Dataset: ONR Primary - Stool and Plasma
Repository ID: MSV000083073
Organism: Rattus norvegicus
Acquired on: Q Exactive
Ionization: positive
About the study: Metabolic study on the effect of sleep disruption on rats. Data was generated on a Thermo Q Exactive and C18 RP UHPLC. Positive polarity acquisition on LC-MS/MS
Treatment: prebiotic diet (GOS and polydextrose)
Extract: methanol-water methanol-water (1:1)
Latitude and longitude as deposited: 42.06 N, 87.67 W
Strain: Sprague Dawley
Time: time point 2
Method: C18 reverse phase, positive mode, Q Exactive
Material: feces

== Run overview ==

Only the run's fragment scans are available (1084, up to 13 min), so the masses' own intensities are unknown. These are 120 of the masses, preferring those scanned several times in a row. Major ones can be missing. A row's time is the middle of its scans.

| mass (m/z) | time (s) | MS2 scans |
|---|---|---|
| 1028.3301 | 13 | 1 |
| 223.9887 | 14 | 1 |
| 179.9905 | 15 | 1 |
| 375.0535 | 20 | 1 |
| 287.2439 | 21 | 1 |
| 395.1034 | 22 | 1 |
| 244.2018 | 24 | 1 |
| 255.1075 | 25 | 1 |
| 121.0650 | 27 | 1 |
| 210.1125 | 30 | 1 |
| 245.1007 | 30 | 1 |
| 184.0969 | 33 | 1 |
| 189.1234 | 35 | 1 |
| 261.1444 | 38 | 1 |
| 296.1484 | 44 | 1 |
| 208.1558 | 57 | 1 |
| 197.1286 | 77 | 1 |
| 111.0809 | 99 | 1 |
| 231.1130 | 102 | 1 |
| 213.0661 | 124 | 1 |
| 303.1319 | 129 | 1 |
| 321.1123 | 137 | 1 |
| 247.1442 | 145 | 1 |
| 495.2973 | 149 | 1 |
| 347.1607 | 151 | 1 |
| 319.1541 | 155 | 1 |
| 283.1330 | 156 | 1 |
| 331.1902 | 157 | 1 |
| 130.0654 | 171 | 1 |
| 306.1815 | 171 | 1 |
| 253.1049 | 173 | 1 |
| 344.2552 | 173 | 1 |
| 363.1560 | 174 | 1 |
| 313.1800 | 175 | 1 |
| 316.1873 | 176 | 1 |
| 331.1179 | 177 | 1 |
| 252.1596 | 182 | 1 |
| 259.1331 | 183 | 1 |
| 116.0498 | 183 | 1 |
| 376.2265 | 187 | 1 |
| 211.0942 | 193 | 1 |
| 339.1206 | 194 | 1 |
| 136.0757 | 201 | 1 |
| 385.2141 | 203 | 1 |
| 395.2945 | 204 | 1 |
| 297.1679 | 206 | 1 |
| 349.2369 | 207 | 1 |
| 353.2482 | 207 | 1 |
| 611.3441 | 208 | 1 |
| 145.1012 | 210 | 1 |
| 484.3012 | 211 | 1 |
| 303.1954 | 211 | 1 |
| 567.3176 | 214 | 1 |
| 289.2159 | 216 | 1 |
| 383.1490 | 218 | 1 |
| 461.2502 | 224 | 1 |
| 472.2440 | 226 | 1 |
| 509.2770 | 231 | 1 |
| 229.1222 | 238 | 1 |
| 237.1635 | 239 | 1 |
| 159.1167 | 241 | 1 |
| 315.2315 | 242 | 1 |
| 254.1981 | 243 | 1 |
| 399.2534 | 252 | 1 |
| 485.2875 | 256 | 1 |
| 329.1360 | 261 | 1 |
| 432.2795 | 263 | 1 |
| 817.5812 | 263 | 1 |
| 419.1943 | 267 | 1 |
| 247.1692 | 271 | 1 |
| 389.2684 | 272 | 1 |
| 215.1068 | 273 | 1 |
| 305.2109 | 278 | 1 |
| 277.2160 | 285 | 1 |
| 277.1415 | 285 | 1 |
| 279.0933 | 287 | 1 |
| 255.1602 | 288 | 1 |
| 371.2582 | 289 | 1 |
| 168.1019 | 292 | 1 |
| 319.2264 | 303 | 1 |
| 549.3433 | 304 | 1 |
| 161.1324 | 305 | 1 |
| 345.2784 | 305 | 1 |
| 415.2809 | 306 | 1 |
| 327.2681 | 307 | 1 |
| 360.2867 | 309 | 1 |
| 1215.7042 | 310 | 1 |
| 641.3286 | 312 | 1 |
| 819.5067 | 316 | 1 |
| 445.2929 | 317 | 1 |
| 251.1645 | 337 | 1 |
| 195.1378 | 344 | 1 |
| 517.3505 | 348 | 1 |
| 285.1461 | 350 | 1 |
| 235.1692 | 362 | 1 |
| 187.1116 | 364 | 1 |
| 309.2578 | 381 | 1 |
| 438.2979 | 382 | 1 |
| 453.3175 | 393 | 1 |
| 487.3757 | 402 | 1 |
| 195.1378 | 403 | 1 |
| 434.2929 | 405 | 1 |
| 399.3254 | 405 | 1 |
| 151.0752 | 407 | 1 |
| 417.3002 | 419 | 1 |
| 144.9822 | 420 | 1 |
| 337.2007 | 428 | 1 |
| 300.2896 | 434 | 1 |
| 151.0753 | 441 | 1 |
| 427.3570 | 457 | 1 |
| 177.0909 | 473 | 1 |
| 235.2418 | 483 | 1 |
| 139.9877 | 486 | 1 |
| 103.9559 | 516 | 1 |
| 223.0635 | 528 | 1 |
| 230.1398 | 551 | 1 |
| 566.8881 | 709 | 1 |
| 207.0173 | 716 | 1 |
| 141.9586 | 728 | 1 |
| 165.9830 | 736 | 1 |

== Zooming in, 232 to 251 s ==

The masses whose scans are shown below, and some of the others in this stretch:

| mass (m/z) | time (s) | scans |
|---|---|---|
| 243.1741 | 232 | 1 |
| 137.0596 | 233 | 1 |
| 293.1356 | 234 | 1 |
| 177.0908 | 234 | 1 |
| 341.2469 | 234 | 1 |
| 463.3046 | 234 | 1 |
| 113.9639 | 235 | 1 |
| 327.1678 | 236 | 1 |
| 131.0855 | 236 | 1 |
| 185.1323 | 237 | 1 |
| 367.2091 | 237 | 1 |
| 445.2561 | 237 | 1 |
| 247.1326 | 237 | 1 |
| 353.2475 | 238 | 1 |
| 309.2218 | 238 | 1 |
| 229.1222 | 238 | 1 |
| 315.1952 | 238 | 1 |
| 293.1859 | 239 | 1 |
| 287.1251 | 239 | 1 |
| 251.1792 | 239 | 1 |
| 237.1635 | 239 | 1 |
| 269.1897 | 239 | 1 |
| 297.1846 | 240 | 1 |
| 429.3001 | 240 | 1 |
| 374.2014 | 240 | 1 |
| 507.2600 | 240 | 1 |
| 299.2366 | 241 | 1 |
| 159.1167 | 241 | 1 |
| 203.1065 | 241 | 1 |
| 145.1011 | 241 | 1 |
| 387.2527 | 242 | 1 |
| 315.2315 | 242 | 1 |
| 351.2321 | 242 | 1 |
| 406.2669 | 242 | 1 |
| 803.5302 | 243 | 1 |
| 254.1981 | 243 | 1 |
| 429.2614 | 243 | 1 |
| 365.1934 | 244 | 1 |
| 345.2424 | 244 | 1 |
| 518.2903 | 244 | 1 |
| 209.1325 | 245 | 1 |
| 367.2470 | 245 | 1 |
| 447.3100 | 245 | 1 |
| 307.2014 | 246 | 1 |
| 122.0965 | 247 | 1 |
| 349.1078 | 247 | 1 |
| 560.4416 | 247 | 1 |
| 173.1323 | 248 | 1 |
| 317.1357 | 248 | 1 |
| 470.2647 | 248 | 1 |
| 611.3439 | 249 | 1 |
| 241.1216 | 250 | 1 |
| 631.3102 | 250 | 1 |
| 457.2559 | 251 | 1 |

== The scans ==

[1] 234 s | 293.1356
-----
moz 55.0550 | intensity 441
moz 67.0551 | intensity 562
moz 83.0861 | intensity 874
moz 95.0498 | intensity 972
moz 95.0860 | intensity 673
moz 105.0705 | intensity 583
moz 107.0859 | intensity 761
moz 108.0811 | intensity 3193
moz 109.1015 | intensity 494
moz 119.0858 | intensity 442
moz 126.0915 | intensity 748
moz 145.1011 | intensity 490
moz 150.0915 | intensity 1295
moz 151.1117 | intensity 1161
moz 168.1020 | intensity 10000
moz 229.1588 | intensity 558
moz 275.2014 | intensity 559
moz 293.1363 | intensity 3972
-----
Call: Ion C14H22NaO5+, likely [M+Na]+ of C14H22O5; structure open. Much of the strong signal is not assigned to this ion.

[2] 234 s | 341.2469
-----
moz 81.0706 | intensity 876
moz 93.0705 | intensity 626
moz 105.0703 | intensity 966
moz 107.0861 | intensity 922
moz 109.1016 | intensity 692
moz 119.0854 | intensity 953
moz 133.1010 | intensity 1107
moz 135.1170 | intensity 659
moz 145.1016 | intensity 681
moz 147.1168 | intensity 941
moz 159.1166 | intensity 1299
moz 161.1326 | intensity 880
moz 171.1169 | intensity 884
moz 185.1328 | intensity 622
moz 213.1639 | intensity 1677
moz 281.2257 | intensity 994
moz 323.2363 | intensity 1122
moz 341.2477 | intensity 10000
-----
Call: [M+H-2H2O]+ of C23H36O4; best candidate, uncertain: Nor-3k, 7a-COOH, CC(CC(=O)O)C1CCC2C3C(O)CC4CC(=O)CCC4(C)C3CCC12C. (p = 0.52).
Peak formulas, by exact mass:
- 341.2477 = C23H33O2+ (precursor)
- 213.1639 = C16H21+
- 185.1328 = C14H17+
- 171.1169 = C13H15+
- 161.1326 = C12H17+
- 159.1166 = C12H15+
- 147.1168 = C11H15+
- 145.1016 = C11H13+
- 135.1170 = C10H15+
- 133.1010 = C10H13+
- 119.0854 = C9H11+
- 109.1016 = C8H13+
- 107.0861 = C8H11+
- 105.0703 = C8H9+
- 93.0705 = C7H9+
- 81.0706 = C6H9+
Structure candidates for C23H36O4 [M+H-2H2O]+, most likely first:
- Nor-3k, 7a-COOH, CC(CC(=O)O)C1CCC2C3C(O)CC4CC(=O)CCC4(C)C3CCC12C (52%)
- CC(CC(=O)O)C1CCC2C3CC(O)C4CC(=O)CCC4(C)C3CCC12C (11%)
- CC(CC(=O)O)C1CCC2C3CCC4CC(=O)CCC4(C)C3CC(O)C12C (in silico) (7%)
- none of these (30%)

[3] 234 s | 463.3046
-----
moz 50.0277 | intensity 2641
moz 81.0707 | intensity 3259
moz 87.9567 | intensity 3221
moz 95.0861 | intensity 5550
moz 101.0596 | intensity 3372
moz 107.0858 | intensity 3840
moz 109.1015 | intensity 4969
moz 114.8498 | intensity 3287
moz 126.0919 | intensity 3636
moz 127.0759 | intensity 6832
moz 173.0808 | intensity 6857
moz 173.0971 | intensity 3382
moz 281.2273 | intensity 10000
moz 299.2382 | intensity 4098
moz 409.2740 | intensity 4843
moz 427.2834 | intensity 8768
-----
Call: Ion formula probably C27H43O6+. (p = 0.72).
Peak formulas, by exact mass:
- 409.2740 = C27H37O3+ (loss of 3 H2O)
- 299.2382 = C21H31O+
- 281.2273 = C21H29+
- 173.0971 = C12H13O+
- 173.0808 = C8H13O4+
- 127.0759 = C7H11O2+
- 109.1015 = C8H13+
- 107.0858 = C8H11+
- 101.0596 = C5H9O2+
- 95.0861 = C7H11+
- 81.0707 = C6H9+
Structure candidates for C27H42O6 [M+H]+, most likely first:
- 3-dehydroecdysone, CC(C(O)CCC(C)(C)O)C1CCC2(O)C3=CC(=O)C4CC(=O)C(O)CC4(C)C3CCC12C (19%)
- CC(C)=CCC(O)C(C)(O)C1CCC2(O)C3=CC(=O)C4CC(O)C(O)CC4(C)C3CCC12C (8%)
- Lucidenic acid M, CC(CCC(=O)O)C1CC(O)C2(C)C3=C(C(=O)CC12C)C1(C)CCC(O)C(C)(C)C1CC3O (3%)
- none of these (70%)

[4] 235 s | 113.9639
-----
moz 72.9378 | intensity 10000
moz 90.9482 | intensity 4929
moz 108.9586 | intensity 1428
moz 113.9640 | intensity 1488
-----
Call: Likely iron adduct ion: FeC2H4NO+. (p = 0.97)

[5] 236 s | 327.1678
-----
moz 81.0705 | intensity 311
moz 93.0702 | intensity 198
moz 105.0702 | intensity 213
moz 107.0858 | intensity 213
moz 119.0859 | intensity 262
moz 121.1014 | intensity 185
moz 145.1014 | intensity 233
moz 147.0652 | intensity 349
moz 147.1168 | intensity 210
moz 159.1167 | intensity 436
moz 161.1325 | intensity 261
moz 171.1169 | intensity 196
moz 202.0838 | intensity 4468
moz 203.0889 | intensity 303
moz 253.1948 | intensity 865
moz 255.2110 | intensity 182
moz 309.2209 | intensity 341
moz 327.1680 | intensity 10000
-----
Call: Ion formula probably C17H24N2NaO3+. A better scan would help confirm this. (p = 0.79).
Peak formulas, by exact mass:
- 327.1680 = C17H24N2NaO3+ (precursor)
- 202.0838 = C10H13NNaO2+
- 171.1169 = C13H15+
- 161.1325 = C12H17+
- 159.1167 = C12H15+
- 147.1168 = C11H15+
- 145.1014 = C11H13+
- 121.1014 = C9H13+
- 119.0859 = C9H11+
- 107.0858 = C8H11+
- 105.0702 = C8H9+
- 93.0702 = C7H9+
- 81.0705 = C6H9+

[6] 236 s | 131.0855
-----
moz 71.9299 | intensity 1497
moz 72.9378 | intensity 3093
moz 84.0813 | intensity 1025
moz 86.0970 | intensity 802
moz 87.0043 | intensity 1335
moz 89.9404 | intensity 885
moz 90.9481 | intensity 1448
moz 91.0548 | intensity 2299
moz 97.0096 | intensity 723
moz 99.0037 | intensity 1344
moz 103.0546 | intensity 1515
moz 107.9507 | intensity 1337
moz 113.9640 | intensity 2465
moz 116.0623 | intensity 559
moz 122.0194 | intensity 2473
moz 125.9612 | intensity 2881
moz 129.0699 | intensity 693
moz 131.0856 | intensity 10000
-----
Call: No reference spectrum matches. Formula: undetermined. Mass differences fit C2H4 to 103.0546. Low-mass fragments fit 129.0699 C10H9+, 103.0546 C8H7+, 91.0548 C7H7+. Often a marker: 91.0548 (benzyl or tropylium); isomers are possible.

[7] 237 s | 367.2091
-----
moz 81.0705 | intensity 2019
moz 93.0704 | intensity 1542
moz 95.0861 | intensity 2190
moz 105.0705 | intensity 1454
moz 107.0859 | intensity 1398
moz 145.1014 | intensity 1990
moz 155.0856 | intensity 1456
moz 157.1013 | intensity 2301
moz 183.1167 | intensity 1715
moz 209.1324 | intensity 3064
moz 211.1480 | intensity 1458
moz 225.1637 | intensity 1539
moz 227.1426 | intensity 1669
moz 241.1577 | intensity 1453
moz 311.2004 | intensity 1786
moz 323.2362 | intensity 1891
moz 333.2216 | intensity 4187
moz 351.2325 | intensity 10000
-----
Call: Ion formula probably C18H32NaO6+. A better scan would help confirm this. (p = 0.68).
Peak formulas, by exact mass:
- 227.1426 = C16H19O+
- 225.1637 = C17H21+
- 211.1480 = C16H19+
- 209.1324 = C16H17+
- 183.1167 = C14H15+
- 157.1013 = C12H13+
- 155.0856 = C12H11+
- 145.1014 = C11H13+
- 107.0859 = C8H11+
- 105.0705 = C8H9+
- 95.0861 = C7H11+
- 93.0704 = C7H9+
- 81.0705 = C6H9+

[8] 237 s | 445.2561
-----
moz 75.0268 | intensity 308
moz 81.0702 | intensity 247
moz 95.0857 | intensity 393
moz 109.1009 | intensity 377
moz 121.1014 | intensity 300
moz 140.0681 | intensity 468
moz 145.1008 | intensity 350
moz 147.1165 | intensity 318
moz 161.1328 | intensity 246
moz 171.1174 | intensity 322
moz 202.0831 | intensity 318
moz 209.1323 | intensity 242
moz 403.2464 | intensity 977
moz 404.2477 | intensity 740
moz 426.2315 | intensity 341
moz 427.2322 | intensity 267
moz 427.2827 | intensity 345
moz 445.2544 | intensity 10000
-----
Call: Ion C24H38NaO6+, likely [M+Na]+ of C24H38O6; structure open. (p = 0.89).
Peak formulas, by exact mass:
- 445.2544 = C24H38NaO6+ (precursor)
- 403.2464 = C22H36NaO5+ (loss of C2H2O)
- 209.1323 = C16H17+
- 171.1174 = C13H15+
- 161.1328 = C12H17+
- 147.1165 = C11H15+
- 145.1008 = C11H13+
- 121.1014 = C9H13+
- 109.1009 = C8H13+
- 95.0857 = C7H11+
- 81.0702 = C6H9+
Structure candidates for C24H38O6 [M+Na]+, most likely first:
- CC(C=CC(=O)O)C1CCC2C3C(O)C(O)C4CC(O)CCC4(C)C3CC(O)C12C (10%)
- CC(CCC(=O)O)C1CCC2C3C(O)CC4CC(O)CCC4(C)C3CC(=O)OC12C (8%)
- CC(CO)C1C(O)CC2C3CCC4C(C)(C)OC5CC(=O)OC54CC3(O)CCC21C (4%)
- none of these (78%)

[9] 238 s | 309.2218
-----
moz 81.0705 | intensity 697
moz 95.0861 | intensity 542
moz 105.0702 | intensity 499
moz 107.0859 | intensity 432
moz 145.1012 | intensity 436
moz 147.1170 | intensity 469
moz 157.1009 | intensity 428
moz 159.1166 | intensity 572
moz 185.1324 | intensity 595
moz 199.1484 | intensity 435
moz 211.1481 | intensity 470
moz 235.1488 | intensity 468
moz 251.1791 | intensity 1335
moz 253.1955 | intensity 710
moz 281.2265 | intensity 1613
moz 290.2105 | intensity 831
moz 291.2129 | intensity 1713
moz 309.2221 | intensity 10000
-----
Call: Ion formula C22H29O+; adduct and structure open. (p = 0.97).
Peak formulas, by exact mass:
- 309.2221 = C22H29O+ (precursor)
- 281.2265 = C21H29+ (loss of CO)
- 253.1955 = C19H25+ (loss of C3H4O)
- 251.1791 = C19H23+ (loss of C3H6O)
- 235.1488 = C18H19+ (loss of C4H10O)
- 211.1481 = C16H19+ (loss of C6H10O)
- 199.1484 = C15H19+
- 185.1324 = C14H17+
- 159.1166 = C12H15+
- 157.1009 = C12H13+
- 147.1170 = C11H15+
- 145.1012 = C11H13+
- 107.0859 = C8H11+
- 105.0702 = C8H9+
- 95.0861 = C7H11+
- 81.0705 = C6H9+

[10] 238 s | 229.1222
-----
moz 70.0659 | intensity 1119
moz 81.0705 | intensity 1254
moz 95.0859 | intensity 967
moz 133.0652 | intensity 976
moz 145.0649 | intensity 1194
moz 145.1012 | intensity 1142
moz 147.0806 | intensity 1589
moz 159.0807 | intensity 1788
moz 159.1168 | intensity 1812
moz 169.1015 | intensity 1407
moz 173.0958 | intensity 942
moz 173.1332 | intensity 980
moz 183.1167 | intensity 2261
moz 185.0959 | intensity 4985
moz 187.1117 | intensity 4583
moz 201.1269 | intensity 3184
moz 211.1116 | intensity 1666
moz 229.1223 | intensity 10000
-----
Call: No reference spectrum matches. Formula: undetermined. Mass differences fit H2O to 211.1116, CO to 201.1269, C2H2O to 187.1117, CH2O2 to 183.1167. Low-mass fragments fit 173.1332 C13H17+, 169.1015 C13H13+, 159.1168 C12H15+, 145.1012 C11H13+, 95.0859 C7H11+, 81.0705 C6H9+.

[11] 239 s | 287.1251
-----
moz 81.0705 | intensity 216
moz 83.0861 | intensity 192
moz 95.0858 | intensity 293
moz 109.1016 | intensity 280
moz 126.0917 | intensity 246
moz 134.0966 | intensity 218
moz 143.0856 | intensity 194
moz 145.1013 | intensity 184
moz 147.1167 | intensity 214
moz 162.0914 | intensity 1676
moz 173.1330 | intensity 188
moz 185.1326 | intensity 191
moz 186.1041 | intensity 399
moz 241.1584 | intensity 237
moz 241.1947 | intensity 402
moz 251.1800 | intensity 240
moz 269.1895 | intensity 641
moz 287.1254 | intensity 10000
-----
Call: Ion C15H20NaO4+, likely [M+Na]+ of C15H20O4; structure open.

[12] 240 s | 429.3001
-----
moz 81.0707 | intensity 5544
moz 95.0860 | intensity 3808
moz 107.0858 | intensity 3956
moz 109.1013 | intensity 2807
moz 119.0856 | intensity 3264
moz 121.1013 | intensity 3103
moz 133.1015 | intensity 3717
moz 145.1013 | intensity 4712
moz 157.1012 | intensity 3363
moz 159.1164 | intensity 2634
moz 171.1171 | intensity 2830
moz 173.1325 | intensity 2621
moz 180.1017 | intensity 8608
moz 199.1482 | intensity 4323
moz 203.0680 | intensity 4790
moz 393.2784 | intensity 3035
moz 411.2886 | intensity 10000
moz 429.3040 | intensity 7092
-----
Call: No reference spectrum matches. Formula: undetermined. Low-mass fragments fit 173.1325 C13H17+, 171.1171 C13H15+, 157.1012 C12H13+, 145.1013 C11H13+, 133.1015 C10H13+, 121.1013 C9H13+, 119.0856 C9H11+, 109.1013 C8H13+, 107.0858 C8H11+, 95.0860 C7H11+.

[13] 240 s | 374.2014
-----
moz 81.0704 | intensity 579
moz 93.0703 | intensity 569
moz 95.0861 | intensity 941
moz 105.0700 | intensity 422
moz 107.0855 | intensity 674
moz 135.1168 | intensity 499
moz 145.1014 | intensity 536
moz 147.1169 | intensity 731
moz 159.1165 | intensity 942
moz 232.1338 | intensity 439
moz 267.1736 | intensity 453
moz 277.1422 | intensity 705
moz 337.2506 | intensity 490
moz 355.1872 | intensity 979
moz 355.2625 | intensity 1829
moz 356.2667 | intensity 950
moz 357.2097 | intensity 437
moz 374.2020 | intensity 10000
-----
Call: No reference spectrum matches. Formula: undetermined. Low-mass fragments fit 159.1165 C12H15+, 147.1169 C11H15+, 145.1014 C11H13+, 135.1168 C10H15+, 107.0855 C8H11+, 105.0700 C8H9+, 95.0861 C7H11+, 93.0703 C7H9+, 81.0704 C6H9+.

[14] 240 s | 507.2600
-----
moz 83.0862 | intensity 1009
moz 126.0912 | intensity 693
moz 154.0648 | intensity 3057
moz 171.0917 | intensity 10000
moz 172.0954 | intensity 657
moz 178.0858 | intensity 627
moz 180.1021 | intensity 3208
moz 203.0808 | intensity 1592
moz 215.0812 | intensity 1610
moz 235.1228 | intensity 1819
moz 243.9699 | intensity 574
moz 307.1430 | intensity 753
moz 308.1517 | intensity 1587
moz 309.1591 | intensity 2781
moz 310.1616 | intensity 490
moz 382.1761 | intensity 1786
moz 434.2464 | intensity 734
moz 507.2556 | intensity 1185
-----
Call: Ion formula probably C28H35N4O5+. (p = 0.54).
Peak formulas, by exact mass:
- 507.2556 = C28H35N4O5+ (precursor)
- 382.1761 = C21H24N3O4+
- 308.1517 = C19H20N2O2+•
- 235.1228 = C16H15N2+
- 215.0812 = C12H11N2O2+
- 203.0808 = C11H11N2O2+
- 180.1021 = C10H14NO2+
- 178.0858 = C10H12NO2+
- 171.0917 = C11H11N2+
- 154.0648 = C11H8N+
- 126.0912 = C7H12NO+
- 83.0862 = C6H11+

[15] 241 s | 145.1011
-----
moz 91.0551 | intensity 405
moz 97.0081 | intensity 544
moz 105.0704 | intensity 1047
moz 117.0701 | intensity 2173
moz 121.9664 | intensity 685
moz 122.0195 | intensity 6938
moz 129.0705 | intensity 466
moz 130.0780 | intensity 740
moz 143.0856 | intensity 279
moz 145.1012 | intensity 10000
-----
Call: Ion formula C11H13+; adduct and structure open.

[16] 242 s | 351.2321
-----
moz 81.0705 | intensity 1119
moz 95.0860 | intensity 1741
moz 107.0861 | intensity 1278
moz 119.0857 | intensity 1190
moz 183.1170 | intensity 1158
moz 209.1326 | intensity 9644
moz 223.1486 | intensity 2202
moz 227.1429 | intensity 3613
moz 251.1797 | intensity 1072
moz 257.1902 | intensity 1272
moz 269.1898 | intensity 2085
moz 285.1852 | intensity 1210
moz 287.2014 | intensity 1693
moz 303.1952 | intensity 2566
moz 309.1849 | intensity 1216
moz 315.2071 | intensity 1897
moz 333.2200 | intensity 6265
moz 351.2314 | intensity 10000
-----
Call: Ion formula probably C24H31O2+. (p = 0.73).
Peak formulas, by exact mass:
- 351.2314 = C24H31O2+ (precursor)
- 309.1849 = C21H25O2+ (loss of C3H6)
- 287.2014 = C19H27O2+ (loss of C5H4)
- 285.1852 = C19H25O2+ (loss of C5H6)
- 269.1898 = C19H25O+ (loss of C5H6O)
- 257.1902 = C18H25O+ (loss of C6H6O)
- 251.1797 = C19H23+
- 227.1429 = C16H19O+
- 223.1486 = C17H19+
- 209.1326 = C16H17+
- 183.1170 = C14H15+
- 119.0857 = C9H11+
- 107.0861 = C8H11+
- 95.0860 = C7H11+
- 81.0705 = C6H9+

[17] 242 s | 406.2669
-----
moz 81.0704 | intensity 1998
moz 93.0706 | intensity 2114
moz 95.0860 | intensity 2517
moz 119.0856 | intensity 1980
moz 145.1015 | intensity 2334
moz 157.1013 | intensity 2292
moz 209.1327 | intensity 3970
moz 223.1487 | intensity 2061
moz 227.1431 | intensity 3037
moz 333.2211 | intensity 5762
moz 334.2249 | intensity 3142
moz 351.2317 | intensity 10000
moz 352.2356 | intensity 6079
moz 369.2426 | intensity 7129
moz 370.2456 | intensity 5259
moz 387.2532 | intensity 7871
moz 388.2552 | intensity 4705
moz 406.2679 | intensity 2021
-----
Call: Ion C24H37O5+, likely [M+H]+ of C24H36O5; structure open. (p = 0.75) Class: Steroids and steroid derivatives. What was isolated is the M+1 isotope of that ion.

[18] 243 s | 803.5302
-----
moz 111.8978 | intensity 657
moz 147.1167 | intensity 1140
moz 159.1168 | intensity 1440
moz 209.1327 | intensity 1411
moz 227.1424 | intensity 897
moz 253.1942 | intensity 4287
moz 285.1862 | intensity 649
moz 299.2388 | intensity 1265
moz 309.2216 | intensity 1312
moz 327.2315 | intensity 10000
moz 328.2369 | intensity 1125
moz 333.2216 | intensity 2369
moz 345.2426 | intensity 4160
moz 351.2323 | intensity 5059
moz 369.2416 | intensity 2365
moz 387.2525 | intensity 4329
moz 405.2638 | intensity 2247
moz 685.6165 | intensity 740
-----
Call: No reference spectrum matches. Formula: undetermined. Low-mass fragments fit 159.1168 C12H15+, 147.1167 C11H15+.

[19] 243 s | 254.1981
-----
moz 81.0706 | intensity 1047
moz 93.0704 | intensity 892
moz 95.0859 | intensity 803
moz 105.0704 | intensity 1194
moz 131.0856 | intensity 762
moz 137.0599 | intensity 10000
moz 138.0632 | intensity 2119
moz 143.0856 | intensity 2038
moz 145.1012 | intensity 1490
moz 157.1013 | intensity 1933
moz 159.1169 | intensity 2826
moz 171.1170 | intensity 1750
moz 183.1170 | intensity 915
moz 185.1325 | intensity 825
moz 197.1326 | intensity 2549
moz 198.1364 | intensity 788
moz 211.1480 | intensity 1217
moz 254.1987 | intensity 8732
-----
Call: Ion formula probably C19H25+. What was isolated is the M+1 isotope of that ion. (p = 0.86)

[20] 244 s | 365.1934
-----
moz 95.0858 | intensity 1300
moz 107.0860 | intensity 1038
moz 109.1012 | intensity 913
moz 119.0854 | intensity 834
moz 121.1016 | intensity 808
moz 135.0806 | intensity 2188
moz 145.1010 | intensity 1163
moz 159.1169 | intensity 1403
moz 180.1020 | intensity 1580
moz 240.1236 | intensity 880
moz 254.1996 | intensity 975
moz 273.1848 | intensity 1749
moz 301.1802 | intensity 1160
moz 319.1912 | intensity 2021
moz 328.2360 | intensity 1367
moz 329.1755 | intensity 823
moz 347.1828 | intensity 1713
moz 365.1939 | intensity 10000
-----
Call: Ion formula probably C18H30NaO6+. This ion alone may not settle the call. (p = 0.89).
Peak formulas, by exact mass:
- 365.1939 = C18H30NaO6+ (precursor)
- 347.1828 = C18H28NaO5+ (loss of H2O)
- 273.1848 = C18H25O2+
- 159.1169 = C12H15+
- 145.1010 = C11H13+
- 135.0806 = C9H11O+
- 121.1016 = C9H13+
- 119.0854 = C9H11+
- 109.1012 = C8H13+
- 107.0860 = C8H11+
- 95.0858 = C7H11+

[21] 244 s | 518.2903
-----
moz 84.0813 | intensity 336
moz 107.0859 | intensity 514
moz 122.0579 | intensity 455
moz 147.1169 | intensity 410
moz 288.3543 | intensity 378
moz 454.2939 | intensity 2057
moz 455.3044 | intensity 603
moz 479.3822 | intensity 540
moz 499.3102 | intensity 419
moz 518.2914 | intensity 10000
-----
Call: Ion formula probably C27H45NNaO5S+. A better scan would help confirm this. (p = 0.69).
Peak formulas, by exact mass:
- 518.2914 = C27H45NNaO5S+ (precursor)
- 454.2939 = C26H41NNaO4+ (loss of CH4OS)
- 147.1169 = C11H15+
- 122.0579 = C5H9NNaO+
- 107.0859 = C8H11+
- 84.0813 = C5H10N+

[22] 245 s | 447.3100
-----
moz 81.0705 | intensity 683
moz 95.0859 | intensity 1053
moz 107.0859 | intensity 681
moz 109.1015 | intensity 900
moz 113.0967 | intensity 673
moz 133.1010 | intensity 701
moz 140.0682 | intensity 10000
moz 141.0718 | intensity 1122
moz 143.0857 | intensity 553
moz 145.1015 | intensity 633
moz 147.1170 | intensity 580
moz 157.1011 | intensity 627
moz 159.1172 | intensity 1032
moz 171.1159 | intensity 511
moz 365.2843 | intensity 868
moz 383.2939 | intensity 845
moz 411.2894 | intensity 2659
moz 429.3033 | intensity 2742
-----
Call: Ion formula C27H43O5+; adduct and structure open.

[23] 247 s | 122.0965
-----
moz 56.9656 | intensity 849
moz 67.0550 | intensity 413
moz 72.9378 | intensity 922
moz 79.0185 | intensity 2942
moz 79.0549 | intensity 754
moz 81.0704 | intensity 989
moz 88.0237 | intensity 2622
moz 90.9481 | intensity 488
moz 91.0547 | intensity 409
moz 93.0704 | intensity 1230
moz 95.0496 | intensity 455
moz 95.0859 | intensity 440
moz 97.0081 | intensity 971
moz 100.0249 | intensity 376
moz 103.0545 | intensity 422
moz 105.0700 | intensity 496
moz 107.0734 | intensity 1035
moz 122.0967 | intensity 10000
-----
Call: Ion formula C8H12N+; adduct and structure open.

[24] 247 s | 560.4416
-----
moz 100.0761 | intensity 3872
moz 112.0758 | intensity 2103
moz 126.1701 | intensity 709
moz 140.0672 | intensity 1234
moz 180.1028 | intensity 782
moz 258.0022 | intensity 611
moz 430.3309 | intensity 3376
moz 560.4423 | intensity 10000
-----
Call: Ion C33H58N3O4+, likely [M+H]+ of C33H57N3O4; structure open. (p = 0.74).
Peak formulas, by exact mass:
- 560.4423 = C33H58N3O4+ (precursor)
- 430.3309 = C27H44NO3+
- 180.1028 = C10H14NO2+
- 112.0758 = C6H10NO+
- 100.0761 = C5H10NO+
Structure candidates for C33H57N3O4 [M+H]+, most likely first:
- CC(=O)NCCCCNCCCNC(=O)CC=C(C)C1CCC2C3C(O)CC4CC(O)CCC4(C)C3CCC12C (in silico) (17%)
- none of these (83%)

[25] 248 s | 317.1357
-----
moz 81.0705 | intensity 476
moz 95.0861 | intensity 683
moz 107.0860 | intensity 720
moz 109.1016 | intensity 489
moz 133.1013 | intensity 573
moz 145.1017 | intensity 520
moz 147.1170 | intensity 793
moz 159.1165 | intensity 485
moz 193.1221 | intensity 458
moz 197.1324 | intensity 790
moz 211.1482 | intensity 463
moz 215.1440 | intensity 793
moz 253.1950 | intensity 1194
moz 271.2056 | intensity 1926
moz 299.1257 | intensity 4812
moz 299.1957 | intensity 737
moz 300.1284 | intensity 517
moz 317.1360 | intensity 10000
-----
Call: Ion C16H22NaO5+, likely [M+Na]+ of C16H22O5; structure open. (p = 0.75).
Peak formulas, by exact mass:
- 317.1360 = C16H22NaO5+ (precursor)
- 299.1257 = C16H20NaO4+ (loss of H2O)
- 215.1440 = C15H19O+
- 197.1324 = C15H17+
- 193.1221 = C12H17O2+
- 159.1165 = C12H15+
- 147.1170 = C11H15+
- 145.1017 = C11H13+
- 133.1013 = C10H13+
- 109.1016 = C8H13+
- 107.0860 = C8H11+
- 95.0861 = C7H11+
- 81.0705 = C6H9+

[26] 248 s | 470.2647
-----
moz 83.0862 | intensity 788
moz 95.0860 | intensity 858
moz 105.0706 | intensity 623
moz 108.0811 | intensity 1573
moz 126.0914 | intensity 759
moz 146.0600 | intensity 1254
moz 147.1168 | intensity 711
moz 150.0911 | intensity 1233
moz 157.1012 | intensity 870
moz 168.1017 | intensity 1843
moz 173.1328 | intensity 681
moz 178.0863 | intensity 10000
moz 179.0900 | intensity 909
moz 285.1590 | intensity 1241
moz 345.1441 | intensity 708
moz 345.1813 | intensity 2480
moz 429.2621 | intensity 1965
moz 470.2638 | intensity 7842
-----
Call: Ion formula probably C26H36N3O5+. (p = 0.54).
Peak formulas, by exact mass:
- 470.2638 = C26H36N3O5+ (precursor)
- 429.2621 = C24H35N3O4+•
- 345.1813 = C19H25N2O4+
- 345.1441 = C18H21N2O5+
- 178.0863 = C10H12NO2+
- 173.1328 = C13H17+
- 168.1017 = C9H14NO2+
- 157.1012 = C12H13+
- 150.0911 = C9H12NO+
- 147.1168 = C11H15+
- 146.0600 = C9H8NO+
- 126.0914 = C7H12NO+
- 108.0811 = C7H10N+
- 105.0706 = C8H9+
- 95.0860 = C7H11+
- 83.0862 = C6H11+

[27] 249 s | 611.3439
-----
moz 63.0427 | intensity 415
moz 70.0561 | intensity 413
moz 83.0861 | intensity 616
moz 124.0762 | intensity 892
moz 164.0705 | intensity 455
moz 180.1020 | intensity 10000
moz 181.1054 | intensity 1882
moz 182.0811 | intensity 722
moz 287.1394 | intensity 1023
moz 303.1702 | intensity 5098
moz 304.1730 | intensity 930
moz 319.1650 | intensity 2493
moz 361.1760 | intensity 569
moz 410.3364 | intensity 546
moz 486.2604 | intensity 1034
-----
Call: Ion C33H47N4O7+, likely [M+H]+ of C33H46N4O7; structure open. (p = 0.82).
Peak formulas, by exact mass:
- 486.2604 = C26H36N3O6+
- 361.1760 = C19H25N2O5+
- 319.1650 = C17H23N2O4+
- 303.1702 = C17H23N2O3+
- 287.1394 = C16H19N2O3+
- 182.0811 = C9H12NO3+
- 180.1020 = C10H14NO2+
- 164.0705 = C9H10NO2+
- 124.0762 = C7H10NO+
- 83.0861 = C6H11+

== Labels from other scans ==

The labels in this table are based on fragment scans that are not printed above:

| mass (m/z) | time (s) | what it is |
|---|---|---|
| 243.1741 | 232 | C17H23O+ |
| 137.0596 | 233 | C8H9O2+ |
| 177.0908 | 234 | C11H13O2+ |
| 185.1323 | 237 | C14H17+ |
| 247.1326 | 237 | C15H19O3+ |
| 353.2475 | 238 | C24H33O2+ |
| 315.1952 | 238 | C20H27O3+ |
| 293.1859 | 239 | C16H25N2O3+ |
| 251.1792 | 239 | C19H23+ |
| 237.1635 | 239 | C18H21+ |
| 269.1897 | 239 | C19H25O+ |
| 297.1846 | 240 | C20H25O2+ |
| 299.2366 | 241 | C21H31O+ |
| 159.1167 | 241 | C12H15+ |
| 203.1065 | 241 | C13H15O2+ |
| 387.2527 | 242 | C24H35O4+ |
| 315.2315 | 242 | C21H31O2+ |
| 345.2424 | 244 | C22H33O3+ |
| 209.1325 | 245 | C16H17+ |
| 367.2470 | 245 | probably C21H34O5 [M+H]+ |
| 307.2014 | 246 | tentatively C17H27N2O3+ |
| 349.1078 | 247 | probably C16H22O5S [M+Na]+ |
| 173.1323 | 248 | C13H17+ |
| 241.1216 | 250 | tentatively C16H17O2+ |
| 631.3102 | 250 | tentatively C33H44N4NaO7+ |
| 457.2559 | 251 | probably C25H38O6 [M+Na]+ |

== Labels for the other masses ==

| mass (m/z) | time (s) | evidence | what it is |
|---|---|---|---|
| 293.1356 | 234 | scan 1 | probably C14H22O5 [M+Na]+ (the spectrum may be mixed) |
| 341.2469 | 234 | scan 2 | tentatively Nor-3k, 7a-COOH, C23H36O4 [M+H-2H2O]+ |
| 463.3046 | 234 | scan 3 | tentatively C27H43O6+ |
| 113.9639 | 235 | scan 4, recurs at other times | probably an iron adduct ion (perhaps background, or a peak's tail) |
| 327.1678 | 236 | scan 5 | tentatively C17H24N2NaO3+ |
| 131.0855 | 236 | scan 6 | unlabelled |
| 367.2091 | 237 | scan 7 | tentatively C18H32NaO6+ |
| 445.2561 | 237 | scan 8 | probably C24H38O6 [M+Na]+ |
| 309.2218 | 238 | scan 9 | C22H29O+ |
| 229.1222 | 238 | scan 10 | unlabelled |
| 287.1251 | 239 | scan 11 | probably C15H20O4 [M+Na]+ |
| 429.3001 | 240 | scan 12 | unlabelled |
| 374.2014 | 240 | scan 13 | unlabelled |
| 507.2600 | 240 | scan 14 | tentatively C28H35N4O5+ |
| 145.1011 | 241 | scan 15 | probably C11H13+ |
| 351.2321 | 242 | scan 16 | tentatively C24H31O2+ |
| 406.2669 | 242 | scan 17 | perhaps an isotope peak of C24H37O5+ |
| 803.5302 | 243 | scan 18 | unlabelled |
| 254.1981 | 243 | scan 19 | perhaps an isotope peak of C19H25+ |
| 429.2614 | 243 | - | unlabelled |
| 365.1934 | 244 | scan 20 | tentatively C18H30NaO6+ |
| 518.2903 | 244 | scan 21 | tentatively C27H45NNaO5S+ |
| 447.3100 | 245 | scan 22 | probably C27H43O5+ |
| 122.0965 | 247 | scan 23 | probably C8H12N+ |
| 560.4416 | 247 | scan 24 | probably C33H57N3O4 [M+H]+ |
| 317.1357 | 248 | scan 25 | probably C16H22O5 [M+Na]+ |
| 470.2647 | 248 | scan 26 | tentatively C26H36N3O5+ |
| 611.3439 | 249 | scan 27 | probably C33H46N4O7 [M+H]+ |